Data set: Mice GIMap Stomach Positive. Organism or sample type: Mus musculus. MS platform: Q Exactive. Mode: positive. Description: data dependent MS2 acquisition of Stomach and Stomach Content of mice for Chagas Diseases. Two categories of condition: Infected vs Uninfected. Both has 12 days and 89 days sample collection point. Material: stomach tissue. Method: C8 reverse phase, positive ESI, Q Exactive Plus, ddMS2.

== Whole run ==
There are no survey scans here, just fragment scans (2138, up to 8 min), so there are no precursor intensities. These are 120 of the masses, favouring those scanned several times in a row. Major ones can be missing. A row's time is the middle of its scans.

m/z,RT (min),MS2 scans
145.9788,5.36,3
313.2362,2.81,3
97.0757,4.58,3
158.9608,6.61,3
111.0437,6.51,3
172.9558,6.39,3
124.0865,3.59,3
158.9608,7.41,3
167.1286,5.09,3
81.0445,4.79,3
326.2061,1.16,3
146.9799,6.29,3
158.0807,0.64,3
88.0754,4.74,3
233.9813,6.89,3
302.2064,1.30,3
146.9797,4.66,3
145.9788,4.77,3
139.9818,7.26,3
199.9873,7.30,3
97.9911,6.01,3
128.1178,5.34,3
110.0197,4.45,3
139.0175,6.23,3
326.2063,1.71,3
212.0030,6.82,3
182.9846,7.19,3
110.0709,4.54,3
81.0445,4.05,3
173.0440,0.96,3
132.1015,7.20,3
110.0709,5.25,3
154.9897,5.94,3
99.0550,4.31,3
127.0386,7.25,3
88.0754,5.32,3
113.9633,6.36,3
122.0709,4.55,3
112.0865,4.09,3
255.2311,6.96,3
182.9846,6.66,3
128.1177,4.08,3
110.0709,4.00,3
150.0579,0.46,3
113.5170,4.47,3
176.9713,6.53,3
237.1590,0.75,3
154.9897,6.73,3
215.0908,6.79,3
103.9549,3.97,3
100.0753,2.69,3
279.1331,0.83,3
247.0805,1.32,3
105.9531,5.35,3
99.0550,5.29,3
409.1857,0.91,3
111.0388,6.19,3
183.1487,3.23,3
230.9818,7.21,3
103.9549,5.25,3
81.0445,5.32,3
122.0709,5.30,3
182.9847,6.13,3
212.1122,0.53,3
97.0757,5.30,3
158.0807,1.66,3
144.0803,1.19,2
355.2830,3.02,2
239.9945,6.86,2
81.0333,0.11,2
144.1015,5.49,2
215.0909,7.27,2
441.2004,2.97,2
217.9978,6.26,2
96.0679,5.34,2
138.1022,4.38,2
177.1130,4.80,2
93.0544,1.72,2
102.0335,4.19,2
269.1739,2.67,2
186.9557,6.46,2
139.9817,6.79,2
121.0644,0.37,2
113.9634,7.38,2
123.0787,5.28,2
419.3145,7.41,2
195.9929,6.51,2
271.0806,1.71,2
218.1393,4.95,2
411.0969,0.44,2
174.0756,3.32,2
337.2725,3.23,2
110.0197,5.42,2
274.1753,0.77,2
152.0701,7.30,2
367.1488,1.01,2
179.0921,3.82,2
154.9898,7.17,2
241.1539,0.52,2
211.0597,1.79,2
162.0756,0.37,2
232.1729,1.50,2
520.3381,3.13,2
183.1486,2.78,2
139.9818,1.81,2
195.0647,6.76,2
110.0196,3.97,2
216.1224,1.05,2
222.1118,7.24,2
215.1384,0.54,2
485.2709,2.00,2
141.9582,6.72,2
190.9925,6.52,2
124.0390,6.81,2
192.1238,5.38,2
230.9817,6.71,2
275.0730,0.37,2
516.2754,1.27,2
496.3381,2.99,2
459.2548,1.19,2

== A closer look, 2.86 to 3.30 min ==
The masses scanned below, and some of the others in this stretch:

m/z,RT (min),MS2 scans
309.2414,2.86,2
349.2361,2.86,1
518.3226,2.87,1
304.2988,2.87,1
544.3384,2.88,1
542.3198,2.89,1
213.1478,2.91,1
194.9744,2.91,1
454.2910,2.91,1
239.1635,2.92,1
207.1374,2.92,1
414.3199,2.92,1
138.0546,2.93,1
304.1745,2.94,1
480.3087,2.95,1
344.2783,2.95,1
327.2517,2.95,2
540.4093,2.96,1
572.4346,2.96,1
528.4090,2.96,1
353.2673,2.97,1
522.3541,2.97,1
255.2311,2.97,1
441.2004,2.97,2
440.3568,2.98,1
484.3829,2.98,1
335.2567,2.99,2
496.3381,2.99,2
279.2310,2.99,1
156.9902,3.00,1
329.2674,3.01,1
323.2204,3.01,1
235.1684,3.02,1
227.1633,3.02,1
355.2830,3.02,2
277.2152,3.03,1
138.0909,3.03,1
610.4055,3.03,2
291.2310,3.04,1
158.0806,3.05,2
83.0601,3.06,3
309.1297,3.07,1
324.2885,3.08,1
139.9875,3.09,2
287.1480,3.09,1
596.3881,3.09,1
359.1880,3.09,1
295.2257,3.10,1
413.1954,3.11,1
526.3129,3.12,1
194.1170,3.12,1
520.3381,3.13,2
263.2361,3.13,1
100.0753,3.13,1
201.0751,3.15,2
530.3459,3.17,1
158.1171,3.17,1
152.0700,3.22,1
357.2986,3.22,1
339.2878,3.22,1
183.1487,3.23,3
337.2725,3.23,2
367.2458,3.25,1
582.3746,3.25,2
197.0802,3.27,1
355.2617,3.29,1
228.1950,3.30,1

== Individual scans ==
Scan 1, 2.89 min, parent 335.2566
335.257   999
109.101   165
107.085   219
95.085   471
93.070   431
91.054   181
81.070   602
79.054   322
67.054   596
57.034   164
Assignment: The ion is C21H35O3+.
Fragment ions:
- 335.257 precursor
- 109.101 C8H13+
- 107.085 C8H11+
- 95.085 C7H11+
- 93.070 C7H9+
- 91.054 C7H7+
- 81.070 C6H9+
- 79.054 C6H7+
- 67.054 C5H7+
- 57.034 C3H5O+

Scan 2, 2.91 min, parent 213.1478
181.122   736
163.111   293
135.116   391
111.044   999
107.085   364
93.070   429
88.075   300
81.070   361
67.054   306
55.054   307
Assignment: The ion is best explained as C12H21O3+.
Fragment ions:
- 181.122 C11H17O2+ loss of CH4O
- 163.111 C11H15O+
- 135.116 C10H15+ loss of C2H6O3
- 111.044 C6H7O2+ loss of C6H14O
- 107.085 C8H11+ loss of C4H10O3
- 93.070 C7H9+ loss of C5H12O3
- 81.070 C6H9+ loss of C6H12O3
- 67.054 C5H7+ loss of C7H14O3
- 55.054 C4H7+ loss of C8H14O3

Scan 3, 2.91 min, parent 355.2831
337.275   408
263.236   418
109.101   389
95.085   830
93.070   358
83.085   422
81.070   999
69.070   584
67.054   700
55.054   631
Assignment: C21H38O4, [M+H]+: MG 18:2 or an isomer (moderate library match).
Fragment ions:
- 263.236 C18H31O+ loss of C3H8O3
- 109.101 C8H13+
- 95.085 C7H11+
- 93.070 C7H9+
- 83.085 C6H11+
- 81.070 C6H9+

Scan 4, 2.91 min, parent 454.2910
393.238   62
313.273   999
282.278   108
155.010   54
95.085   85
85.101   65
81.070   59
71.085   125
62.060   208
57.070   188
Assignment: Level 3: LPE 16:0 | C21H44NO7P | [M+H]+.
Fragment ions:
- 393.238 C19H38O6P+ loss of C2H7NO
- 313.273 C19H37O3+ loss of C2H8NO4P
- 282.278 C18H36NO+ loss of C3H9O6P
- 155.010 C3H8O5P+
- 95.085 C7H11+
- 85.101 C6H13+
- 81.070 C6H9+
- 71.085 C5H11+
- 62.060 C2H8NO+
- 57.070 C4H9+

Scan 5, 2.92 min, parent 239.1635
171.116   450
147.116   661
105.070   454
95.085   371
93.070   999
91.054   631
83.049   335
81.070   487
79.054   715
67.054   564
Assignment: The ion is C14H23O3+.
Fragment ions:
- 171.116 C13H15+
- 147.116 C11H15+ loss of C3H8O3
- 105.070 C8H9+ loss of C6H14O3
- 95.085 C7H11+ loss of C7H12O3
- 93.070 C7H9+ loss of C7H14O3
- 91.054 C7H7+ loss of C7H16O3
- 83.049 C5H7O+ loss of C9H16O2
- 81.070 C6H9+ loss of C8H14O3
- 79.054 C6H7+ loss of C8H16O3
- 67.054 C5H7+ loss of C9H16O3

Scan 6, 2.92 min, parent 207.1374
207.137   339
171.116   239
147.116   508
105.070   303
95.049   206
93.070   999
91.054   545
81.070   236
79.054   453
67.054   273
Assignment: The ion is C13H19O2+.
Fragment ions:
- 207.137 precursor
- 171.116 C13H15+ loss of 2 H2O
- 147.116 C11H15+ loss of C2H4O2
- 105.070 C8H9+ loss of C5H10O2
- 95.049 C6H7O+ loss of C7H12O
- 93.070 C7H9+ loss of C6H10O2
- 91.054 C7H7+ loss of C6H12O2
- 81.070 C6H9+ loss of C7H10O2
- 79.054 C6H7+ loss of C7H12O2
- 67.054 C5H7+ loss of C8H12O2

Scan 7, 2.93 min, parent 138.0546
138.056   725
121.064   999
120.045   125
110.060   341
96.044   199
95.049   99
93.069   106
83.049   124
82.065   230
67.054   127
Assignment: The ion is C7H8NO2+. Possibly formed in the source.
Fragment ions:
- 138.056 precursor
- 120.045 C7H6NO+ loss of H2O
- 110.060 C6H8NO+ loss of CO
- 96.044 C5H6NO+ loss of C2H2O
- 95.049 C6H7O+ loss of HNCO
- 83.049 C5H7O+ loss of C2HNO
- 82.065 C5H8N+ loss of C2O2
- 67.054 C5H7+ loss of C2HNO2

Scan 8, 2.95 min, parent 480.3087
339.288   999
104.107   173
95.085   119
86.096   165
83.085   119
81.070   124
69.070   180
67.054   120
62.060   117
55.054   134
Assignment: Tentative composition C23H47NO7P+. Likely class: Glycerophospholipids. This scan alone may not settle the call.
Fragment ions:
- 339.288 C21H39O3+ loss of C2H8NO4P
- 104.107 C5H14NO+
- 95.085 C7H11+
- 86.096 C5H12N+
- 83.085 C6H11+
- 81.070 C6H9+
- 69.070 C5H9+
- 67.054 C5H7+
- 62.060 C2H8NO+
- 55.054 C4H7+

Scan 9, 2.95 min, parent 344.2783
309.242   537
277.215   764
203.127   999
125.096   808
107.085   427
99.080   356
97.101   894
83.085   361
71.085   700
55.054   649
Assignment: The ion is C19H38NO4+. Likely class: Fatty Acyls.
Fragment ions:
- 309.242 C19H33O3+ loss of H2O + NH3
- 277.215 C18H29O2+
- 203.127 C10H19O4+ loss of C9H19N
- 125.096 C8H13O+
- 107.085 C8H11+
- 99.080 C6H11O+
- 97.101 C7H13+
- 83.085 C6H11+
- 71.085 C5H11+
- 55.054 C4H7+

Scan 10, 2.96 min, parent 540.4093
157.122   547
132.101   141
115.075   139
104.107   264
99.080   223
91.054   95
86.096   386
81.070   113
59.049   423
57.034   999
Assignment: Tentative composition C27H58NO9+.
Fragment ions:
- 157.122 C9H17O2+
- 115.075 C6H11O2+
- 99.080 C6H11O+
- 91.054 C7H7+
- 81.070 C6H9+
- 59.049 C3H7O+
- 57.034 C3H5O+

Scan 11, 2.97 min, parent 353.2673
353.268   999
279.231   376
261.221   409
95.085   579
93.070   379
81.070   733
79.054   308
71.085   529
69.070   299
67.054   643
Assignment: The ion is C21H37O4+.
Fragment ions:
- 353.268 precursor
- 279.231 C18H31O2+ loss of C3H6O2
- 261.221 C18H29O+ loss of C3H8O3
- 95.085 C7H11+
- 93.070 C7H9+
- 81.070 C6H9+
- 79.054 C6H7+
- 71.085 C5H11+
- 69.070 C5H9+
- 67.054 C5H7+

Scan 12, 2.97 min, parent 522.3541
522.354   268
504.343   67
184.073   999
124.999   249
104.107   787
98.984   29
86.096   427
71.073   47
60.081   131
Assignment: Level 3: LPC 18:1 | C26H52NO7P | [M+H]+.
Fragment ions:
- 522.354 precursor
- 504.343 C26H51NO6P+ loss of H2O
- 184.073 C5H15NO4P+
- 124.999 C2H6O4P+
- 104.107 C5H14NO+
- 86.096 C5H12N+
- 60.081 C3H10N+

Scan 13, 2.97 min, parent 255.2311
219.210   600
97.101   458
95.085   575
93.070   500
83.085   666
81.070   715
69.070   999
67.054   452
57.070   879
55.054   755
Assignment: The ion is C16H31O2+.
Fragment ions:
- 219.210 C16H27+ loss of 2 H2O
- 97.101 C7H13+ loss of C9H18O2
- 95.085 C7H11+ loss of C9H20O2
- 93.070 C7H9+
- 83.085 C6H11+ loss of C10H20O2
- 81.070 C6H9+ loss of C10H22O2
- 69.070 C5H9+ loss of C11H22O2
- 67.054 C5H7+ loss of C11H24O2
- 57.070 C4H9+ loss of C12H22O2
- 55.054 C4H7+

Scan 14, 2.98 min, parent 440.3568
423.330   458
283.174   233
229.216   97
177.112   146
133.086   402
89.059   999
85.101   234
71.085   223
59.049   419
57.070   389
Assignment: Likely formula C22H46O7 ([M+NH4]+, ion C22H50NO7+).
Possible structures for C22H46O7 [M+NH4]+ (probability):
- CCCCCCCCCCOCCOCCOCCOCCOCCOCCO (0.44)
- CC(C)CCCCCCCOCCOCCOCCOCCOCCOCCO (0.07)
- other (0.49)
Fragment ions:
- 423.330 C22H47O7+ loss of NH3
- 283.174 C12H27O7+ loss of C10H23N
- 229.216 C14H29O2+
- 177.112 C8H17O4+
- 133.086 C6H13O3+
- 89.059 C4H9O2+
- 85.101 C6H13+
- 71.085 C5H11+
- 59.049 C3H7O+
- 57.070 C4H9+

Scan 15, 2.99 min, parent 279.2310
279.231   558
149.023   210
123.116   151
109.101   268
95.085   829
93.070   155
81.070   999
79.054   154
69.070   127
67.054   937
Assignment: The ion is C18H31O2+. Likely class: Fatty Acyls.
Fragment ions:
- 279.231 precursor
- 123.116 C9H15+ loss of C9H16O2
- 109.101 C8H13+ loss of C10H18O2
- 95.085 C7H11+ loss of C11H20O2
- 93.070 C7H9+ loss of C11H22O2
- 81.070 C6H9+ loss of C12H22O2
- 79.054 C6H7+
- 69.070 C5H9+
- 67.054 C5H7+

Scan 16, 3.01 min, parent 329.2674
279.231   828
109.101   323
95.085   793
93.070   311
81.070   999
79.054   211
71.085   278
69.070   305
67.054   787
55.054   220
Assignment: Likely formula C19H36O4 ([M+H]+, ion C19H37O4+).
Fragment ions:
- 279.231 C18H31O2+
- 109.101 C8H13+
- 95.085 C7H11+
- 93.070 C7H9+
- 81.070 C6H9+
- 79.054 C6H7+
- 71.085 C5H11+
- 69.070 C5H9+
- 67.054 C5H7+
- 55.054 C4H7+

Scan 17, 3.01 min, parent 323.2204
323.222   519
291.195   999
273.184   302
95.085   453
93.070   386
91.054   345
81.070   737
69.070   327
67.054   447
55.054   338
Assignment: The ion is C19H31O4+.
Fragment ions:
- 323.222 precursor
- 291.195 C18H27O3+ loss of CH4O
- 273.184 C18H25O2+
- 95.085 C7H11+
- 93.070 C7H9+
- 91.054 C7H7+
- 81.070 C6H9+
- 69.070 C5H9+
- 67.054 C5H7+
- 55.054 C4H7+

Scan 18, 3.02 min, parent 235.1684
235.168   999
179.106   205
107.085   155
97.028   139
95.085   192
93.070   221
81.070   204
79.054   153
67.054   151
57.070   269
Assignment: The ion is C15H23O2+.
Fragment ions:
- 235.168 precursor
- 179.106 C11H15O2+ loss of C4H8
- 107.085 C8H11+ loss of C7H12O2
- 97.028 C5H5O2+ loss of C10H18
- 95.085 C7H11+ loss of C8H12O2
- 93.070 C7H9+ loss of C8H14O2
- 81.070 C6H9+ loss of C9H14O2
- 79.054 C6H7+ loss of C9H16O2
- 67.054 C5H7+ loss of C10H16O2
- 57.070 C4H9+ loss of C11H14O2

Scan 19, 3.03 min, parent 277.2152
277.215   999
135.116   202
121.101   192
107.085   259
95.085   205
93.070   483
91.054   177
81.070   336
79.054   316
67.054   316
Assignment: The ion is C18H29O2+.
Fragment ions:
- 277.215 precursor
- 135.116 C10H15+ loss of C8H14O2
- 121.101 C9H13+ loss of C9H16O2
- 107.085 C8H11+ loss of C10H18O2
- 95.085 C7H11+ loss of C11H18O2
- 93.070 C7H9+ loss of C11H20O2
- 91.054 C7H7+ loss of C11H22O2
- 81.070 C6H9+ loss of C12H20O2
- 79.054 C6H7+ loss of C12H22O2
- 67.054 C5H7+

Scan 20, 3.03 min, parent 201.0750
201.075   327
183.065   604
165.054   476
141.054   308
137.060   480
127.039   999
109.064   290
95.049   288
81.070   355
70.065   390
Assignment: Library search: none. No confident formula. Precursor loses H2O to 183.065, 2 H2O to 165.054, C2H4O2 to 141.054, CH2O2 + H2O to 137.060. Small ions: 141.054 C7H9O3+, 137.060 C8H9O2+, 127.039 C6H7O3+, 109.064 C7H9O+, 95.049 C6H7O+, 81.070 C6H9+, 70.065 C4H8N+.

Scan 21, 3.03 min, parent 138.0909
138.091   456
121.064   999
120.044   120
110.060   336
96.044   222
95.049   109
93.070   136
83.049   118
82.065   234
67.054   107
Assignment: The ion is C8H12NO+.
Fragment ions:
- 138.091 precursor
- 121.064 C8H9O+ loss of NH3
- 110.060 C6H8NO+ loss of C2H4
- 96.044 C5H6NO+ loss of C3H6
- 95.049 C6H7O+ loss of C2H5N
- 93.070 C7H9+ loss of CH3NO
- 83.049 C5H7O+ loss of C3H5N
- 82.065 C5H8N+ loss of C3H4O
- 67.054 C5H7+ loss of C3H5NO

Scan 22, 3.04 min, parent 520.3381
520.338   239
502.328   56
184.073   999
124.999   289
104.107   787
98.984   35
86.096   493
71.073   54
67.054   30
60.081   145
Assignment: Lipid: LPC 18:2 (C26H50NO7P, [M+H]+).
Fragment ions:
- 520.338 precursor
- 502.328 C26H49NO6P+ loss of H2O
- 184.073 C5H15NO4P+
- 124.999 C2H6O4P+
- 104.107 C5H14NO+
- 86.096 C5H12N+
- 60.081 C3H10N+

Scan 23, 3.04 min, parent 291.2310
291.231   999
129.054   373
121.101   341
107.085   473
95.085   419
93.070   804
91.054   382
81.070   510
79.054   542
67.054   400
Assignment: The ion is C19H31O2+.
Fragment ions:
- 291.231 precursor
- 121.101 C9H13+ loss of C10H18O2
- 107.085 C8H11+ loss of C11H20O2
- 95.085 C7H11+ loss of C12H20O2
- 93.070 C7H9+ loss of C12H22O2
- 91.054 C7H7+
- 81.070 C6H9+
- 79.054 C6H7+
- 67.054 C5H7+

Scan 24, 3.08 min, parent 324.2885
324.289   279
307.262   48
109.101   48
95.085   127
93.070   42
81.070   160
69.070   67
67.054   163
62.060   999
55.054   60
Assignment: Lipid NAE 18:2 (C20H37NO2, [M+H]+); chains and positions are not fixed.
Fragment ions:
- 324.289 precursor
- 307.262 C20H35O2+ loss of NH3
- 109.101 C8H13+
- 95.085 C7H11+
- 93.070 C7H9+
- 81.070 C6H9+
- 69.070 C5H9+
- 67.054 C5H7+
- 62.060 C2H8NO+
- 55.054 C4H7+

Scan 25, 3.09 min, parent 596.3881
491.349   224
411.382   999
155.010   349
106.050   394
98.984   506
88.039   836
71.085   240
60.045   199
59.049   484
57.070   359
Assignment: Lipid LPS 23:0 (C29H58NO9P, [M+H]+); chains and positions are not fixed.
Fragment ions:
- 491.349 C26H52O6P+ loss of C3H7NO3
- 411.382 C26H51O3+ loss of C3H8NO6P
- 155.010 C3H8O5P+
- 106.050 C3H8NO3+
- 98.984 H4O4P+
- 88.039 C3H6NO2+
- 71.085 C5H11+
- 60.045 C2H6NO+
- 59.049 C3H7O+
- 57.070 C4H9+

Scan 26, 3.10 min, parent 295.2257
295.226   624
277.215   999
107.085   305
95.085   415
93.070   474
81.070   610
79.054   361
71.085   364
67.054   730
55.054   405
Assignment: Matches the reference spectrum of FA 18:3;O: C18H30O3, ion [M+H]+.
Fragment ions:
- 295.226 precursor
- 277.215 C18H29O2+ loss of H2O
- 107.085 C8H11+ loss of C10H20O3
- 95.085 C7H11+
- 93.070 C7H9+
- 81.070 C6H9+
- 79.054 C6H7+
- 71.085 C5H11+
- 67.054 C5H7+
- 55.054 C4H7+

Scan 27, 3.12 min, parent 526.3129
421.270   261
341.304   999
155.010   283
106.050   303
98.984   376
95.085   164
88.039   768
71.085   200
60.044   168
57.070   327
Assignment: Lipid LPS 18:0 (C24H48NO9P, [M+H]+); chains and positions are not fixed.
Fragment ions:
- 421.270 C21H42O6P+ loss of C3H7NO3
- 341.304 C21H41O3+ loss of C3H8NO6P
- 155.010 C3H8O5P+
- 106.050 C3H8NO3+
- 98.984 H4O4P+
- 95.085 C7H11+
- 88.039 C3H6NO2+
- 71.085 C5H11+
- 60.044 C2H6NO+
- 57.070 C4H9+

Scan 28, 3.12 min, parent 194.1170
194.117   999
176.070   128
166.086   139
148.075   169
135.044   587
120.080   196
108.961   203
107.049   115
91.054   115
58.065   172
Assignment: The ion is C11H16NO2+.
Possible structures for C11H17NO3 [M+H-H2O]+ (probability):
- isoproterenol, CC(C)NCC(O)c1ccc(O)c(O)c1 (0.20)
- CC(NCC(O)c1ccccc1)C(O)O (0.06)
- other (0.74)
Fragment ions:
- 194.117 precursor
- 166.086 C9H12NO2+ loss of C2H4
- 148.075 C9H10NO+ loss of C2H6O
- 135.044 C8H7O2+ loss of C3H9N
- 120.080 C8H10N+ loss of C3H6O2
- 107.049 C7H7O+ loss of C4H9NO
- 91.054 C7H7+ loss of C4H9NO2
- 58.065 C3H8N+ loss of C8H8O2

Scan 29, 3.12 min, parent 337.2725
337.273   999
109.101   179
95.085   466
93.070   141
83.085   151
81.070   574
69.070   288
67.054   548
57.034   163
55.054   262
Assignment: The ion is C21H37O3+.
Fragment ions:
- 337.273 precursor
- 109.101 C8H13+
- 95.085 C7H11+
- 93.070 C7H9+
- 83.085 C6H11+
- 81.070 C6H9+
- 69.070 C5H9+
- 67.054 C5H7+
- 57.034 C3H5O+
- 55.054 C4H7+

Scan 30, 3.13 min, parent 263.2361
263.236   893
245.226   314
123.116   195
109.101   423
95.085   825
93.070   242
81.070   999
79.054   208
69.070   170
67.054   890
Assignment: The ion is C18H31O+.
Fragment ions:
- 263.236 precursor
- 245.226 C18H29+ loss of H2O
- 123.116 C9H15+ loss of C9H16O
- 109.101 C8H13+ loss of C10H18O
- 95.085 C7H11+ loss of C11H20O
- 93.070 C7H9+ loss of C11H22O
- 81.070 C6H9+ loss of C12H22O
- 79.054 C6H7+ loss of C12H24O
- 69.070 C5H9+ loss of C13H22O
- 67.054 C5H7+ loss of C13H24O

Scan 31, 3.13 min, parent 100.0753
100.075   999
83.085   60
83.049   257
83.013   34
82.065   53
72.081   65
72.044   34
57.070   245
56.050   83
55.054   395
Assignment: The ion is C5H10NO+.
Fragment ions:
- 100.075 precursor
- 83.049 C5H7O+ loss of NH3
- 82.065 C5H8N+ loss of H2O
- 72.081 C4H10N+ loss of CO
- 72.044 C3H6NO+ loss of C2H4
- 57.070 C4H9+ loss of HNCO
- 56.050 C3H6N+ loss of C2H4O
- 55.054 C4H7+ loss of CH3NO

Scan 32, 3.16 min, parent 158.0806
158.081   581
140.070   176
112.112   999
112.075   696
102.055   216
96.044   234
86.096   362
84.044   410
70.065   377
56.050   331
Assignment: The ion is C7H12NO3+.
Fragment ions:
- 158.081 precursor
- 140.070 C7H10NO2+ loss of H2O
- 112.075 C6H10NO+ loss of CH2O2
- 102.055 C4H8NO2+ loss of C3H4O
- 96.044 C5H6NO+ loss of C2H6O2
- 86.096 C5H12N+ loss of C2O3
- 84.044 C4H6NO+ loss of C3H6O2
- 70.065 C4H8N+ loss of C3H4O3
- 56.050 C3H6N+ loss of C4H6O3

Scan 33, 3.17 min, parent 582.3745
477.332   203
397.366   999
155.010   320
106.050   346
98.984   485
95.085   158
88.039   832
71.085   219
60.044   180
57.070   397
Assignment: Lipid LPS 22:0 (C28H56NO9P, [M+H]+); chains and positions are not fixed.
Fragment ions:
- 477.332 C25H50O6P+ loss of C3H7NO3
- 397.366 C25H49O3+ loss of C3H8NO6P
- 155.010 C3H8O5P+
- 106.050 C3H8NO3+
- 98.984 H4O4P+
- 95.085 C7H11+
- 88.039 C3H6NO2+
- 71.085 C5H11+
- 60.044 C2H6NO+
- 57.070 C4H9+

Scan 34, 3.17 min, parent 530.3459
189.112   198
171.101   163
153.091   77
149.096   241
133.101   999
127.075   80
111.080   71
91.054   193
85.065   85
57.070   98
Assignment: The ion is C31H48NO6+.
Fragment ions:
- 189.112 C9H17O4+
- 171.101 C9H15O3+
- 153.091 C9H13O2+
- 149.096 C10H13O+
- 133.101 C10H13+
- 127.075 C7H11O2+
- 111.080 C7H11O+
- 91.054 C7H7+
- 85.065 C5H9O+
- 57.070 C4H9+

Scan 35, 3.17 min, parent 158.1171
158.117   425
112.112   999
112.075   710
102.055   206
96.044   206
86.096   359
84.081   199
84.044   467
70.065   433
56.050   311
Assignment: The ion is C8H16NO2+.
Fragment ions:
- 158.117 precursor
- 112.112 C7H14N+ loss of CH2O2
- 112.075 C6H10NO+ loss of C2H6O
- 102.055 C4H8NO2+ loss of C4H8
- 96.044 C5H6NO+
- 86.096 C5H12N+ loss of C3H4O2
- 84.081 C5H10N+ loss of C3H6O2
- 84.044 C4H6NO+ loss of C4H10O
- 70.065 C4H8N+ loss of C4H8O2
- 56.050 C3H6N+ loss of C5H10O2

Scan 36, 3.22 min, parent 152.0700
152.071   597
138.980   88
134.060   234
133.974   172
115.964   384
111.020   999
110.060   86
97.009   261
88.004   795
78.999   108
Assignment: Tentative composition C8H10NO2+. Some main peaks are unassigned, so the spectrum may be mixed.

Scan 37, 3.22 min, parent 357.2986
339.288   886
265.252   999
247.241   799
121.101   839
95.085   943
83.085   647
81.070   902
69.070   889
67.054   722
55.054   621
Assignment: Lipid MG 18:1 (C21H40O4, [M+H]+); chains and positions are not fixed.
Fragment ions:
- 339.288 C21H39O3+ loss of H2O
- 265.252 C18H33O+ loss of C3H8O3
- 247.241 C18H31+
- 121.101 C9H13+
- 95.085 C7H11+
- 83.085 C6H11+
- 81.070 C6H9+
- 69.070 C5H9+
- 67.054 C5H7+
- 55.054 C4H7+

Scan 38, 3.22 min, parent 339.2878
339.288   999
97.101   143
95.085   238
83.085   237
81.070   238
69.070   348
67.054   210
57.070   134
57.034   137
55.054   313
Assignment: Elutes with scan 37, and together they fit one molecule, C21H40O4, as [M+H]+ there and [M+H-H2O]+ here. So this ion is probably C21H39O3+.
Fragment ions:
- 339.288 precursor
- 97.101 C7H13+
- 95.085 C7H11+
- 83.085 C6H11+
- 81.070 C6H9+
- 69.070 C5H9+
- 67.054 C5H7+
- 57.070 C4H9+
- 57.034 C3H5O+
- 55.054 C4H7+

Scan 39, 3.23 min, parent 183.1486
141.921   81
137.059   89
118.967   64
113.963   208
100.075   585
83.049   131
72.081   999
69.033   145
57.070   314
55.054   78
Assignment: The ion is C10H19N2O+.
Fragment ions:
- 100.075 C5H10NO+ loss of C5H9N
- 83.049 C5H7O+ loss of C5H12N2
- 72.081 C4H10N+ loss of C6H9NO
- 69.033 C4H5O+ loss of C6H14N2
- 57.070 C4H9+ loss of C6H10N2O
- 55.054 C4H7+ loss of C6H12N2O

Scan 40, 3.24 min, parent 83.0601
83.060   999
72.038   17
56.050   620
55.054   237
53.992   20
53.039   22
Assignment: Likely formula C4H6N2 ([M+H]+, ion C4H7N2+).
Possible structures for C4H6N2 [M+H]+ (probability):
- Fomepizole, Cc1cn[nH]c1 (0.19)
- 4-methylimidazole, Cc1cnc[nH]1 (0.05)
- N-methylpyrazole, Cn1cccn1 (0.04)
- 5-methyl-1H-pyrazole, Cc1ccn[nH]1 (0.03)
- 1-Methylimidazole, Cn1ccnc1 (0.03)
- other (0.66)
Fragment ions:
- 83.060 precursor
- 56.050 C3H6N+ loss of HCN

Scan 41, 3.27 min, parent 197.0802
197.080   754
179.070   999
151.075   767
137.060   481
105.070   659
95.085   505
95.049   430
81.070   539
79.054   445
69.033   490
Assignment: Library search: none. No confident formula. Precursor loses H2O to 179.070, CH2O2 to 151.075, C2H4O2 to 137.060. Small ions: 151.075 C9H11O2+, 137.060 C8H9O2+, 105.070 C8H9+, 95.085 C7H11+, 95.049 C6H7O+, 81.070 C6H9+, 79.054 C6H7+, 69.033 C4H5O+.

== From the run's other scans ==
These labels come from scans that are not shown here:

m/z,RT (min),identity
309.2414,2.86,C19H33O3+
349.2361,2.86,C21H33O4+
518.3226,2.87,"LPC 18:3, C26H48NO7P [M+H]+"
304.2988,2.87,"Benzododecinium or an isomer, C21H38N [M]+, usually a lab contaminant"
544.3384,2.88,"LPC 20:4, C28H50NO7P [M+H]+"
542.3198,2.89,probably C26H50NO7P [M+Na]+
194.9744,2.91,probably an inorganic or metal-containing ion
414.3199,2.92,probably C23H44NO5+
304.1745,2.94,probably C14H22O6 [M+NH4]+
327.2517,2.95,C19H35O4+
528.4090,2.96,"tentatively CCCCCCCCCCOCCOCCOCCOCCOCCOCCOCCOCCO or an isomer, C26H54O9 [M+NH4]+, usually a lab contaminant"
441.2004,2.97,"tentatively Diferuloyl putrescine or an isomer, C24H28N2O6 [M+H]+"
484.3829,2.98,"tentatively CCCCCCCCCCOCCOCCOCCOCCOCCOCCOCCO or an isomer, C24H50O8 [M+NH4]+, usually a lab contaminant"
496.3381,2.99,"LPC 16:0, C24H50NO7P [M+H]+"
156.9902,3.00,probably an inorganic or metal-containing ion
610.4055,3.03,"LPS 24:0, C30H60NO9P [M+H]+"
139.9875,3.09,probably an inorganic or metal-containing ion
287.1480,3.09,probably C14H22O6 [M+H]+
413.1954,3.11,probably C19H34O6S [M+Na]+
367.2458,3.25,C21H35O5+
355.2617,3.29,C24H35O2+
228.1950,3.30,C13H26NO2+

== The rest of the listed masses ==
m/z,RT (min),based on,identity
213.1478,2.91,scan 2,C12H21O3+
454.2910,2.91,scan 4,"LPE 16:0, C21H44NO7P [M+H]+"
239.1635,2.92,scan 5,C14H23O3+
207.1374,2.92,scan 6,C13H19O2+
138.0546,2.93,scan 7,C7H8NO2+
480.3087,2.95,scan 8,tentatively C23H47NO7P+
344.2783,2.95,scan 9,C19H38NO4+
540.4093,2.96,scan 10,tentatively C27H58NO9+
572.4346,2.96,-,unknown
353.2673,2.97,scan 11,C21H37O4+
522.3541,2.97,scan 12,"LPC 18:1, C26H52NO7P [M+H]+"
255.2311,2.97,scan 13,C16H31O2+
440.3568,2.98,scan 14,probably C22H46O7 [M+NH4]+
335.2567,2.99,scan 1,C21H35O3+
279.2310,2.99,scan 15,C18H31O2+
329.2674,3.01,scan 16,probably C19H36O4 [M+H]+
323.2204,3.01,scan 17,C19H31O4+
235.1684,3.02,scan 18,C15H23O2+
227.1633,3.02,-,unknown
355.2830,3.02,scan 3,"tentatively MG 18:2 or an isomer, C21H38O4 [M+H]+"
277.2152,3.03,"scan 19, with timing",probably [M+H-H2O]+ of the molecule that gives 295.2257 (putatively FA 18:3;O)
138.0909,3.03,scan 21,C8H12NO+
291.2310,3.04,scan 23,C19H31O2+
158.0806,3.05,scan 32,C7H12NO3+
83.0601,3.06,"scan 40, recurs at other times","probably C4H6N2 [M+H]+ (perhaps background, or a peak's tail)"
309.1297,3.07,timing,probably [M+Na]+ of the molecule that gives 287.1480 (C14H22O6)
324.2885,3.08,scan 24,"NAE 18:2, C20H37NO2 [M+H]+"
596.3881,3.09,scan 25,"LPS 23:0, C29H58NO9P [M+H]+"
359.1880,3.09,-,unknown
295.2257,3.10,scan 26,"putatively FA 18:3;O, C18H30O3 [M+H]+"
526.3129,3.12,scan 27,"LPS 18:0, C24H48NO9P [M+H]+"
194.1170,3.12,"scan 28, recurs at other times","C11H16NO2+ (perhaps background, or a peak's tail)"
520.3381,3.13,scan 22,"LPC 18:2, C26H50NO7P [M+H]+"
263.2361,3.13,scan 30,C18H31O+
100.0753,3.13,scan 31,C5H10NO+
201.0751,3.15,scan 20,unknown
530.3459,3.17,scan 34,C31H48NO6+
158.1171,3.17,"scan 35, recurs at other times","C8H16NO2+ (perhaps background, or a peak's tail)"
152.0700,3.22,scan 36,tentatively C8H10NO2+ (the spectrum may be mixed)
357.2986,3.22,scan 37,"MG 18:1, C21H40O4 [M+H]+"
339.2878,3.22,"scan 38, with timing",probably [M+H-H2O]+ of the molecule that gives 357.2986 (MG 18:1)
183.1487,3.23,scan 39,C10H19N2O+
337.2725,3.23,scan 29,C21H37O3+
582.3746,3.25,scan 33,"LPS 22:0, C28H56NO9P [M+H]+"
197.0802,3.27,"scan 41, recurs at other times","unknown (perhaps background, or a peak's tail)"

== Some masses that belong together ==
- At 3.09 min, 2 masses probably come from one molecule, C14H22O6: 287.1480 [M+H]+ and 309.1297 [M+Na]+.
- At 3.10 min, 2 masses probably come from one molecule, putatively FA 18:3;O (C18H30O3): 295.2257 [M+H]+ and 277.2152 [M+H-H2O]+.
- At 3.22 min, 2 masses probably come from one molecule, MG 18:1 (C21H40O4): 357.2986 [M+H]+ and 339.2878 [M+H-H2O]+.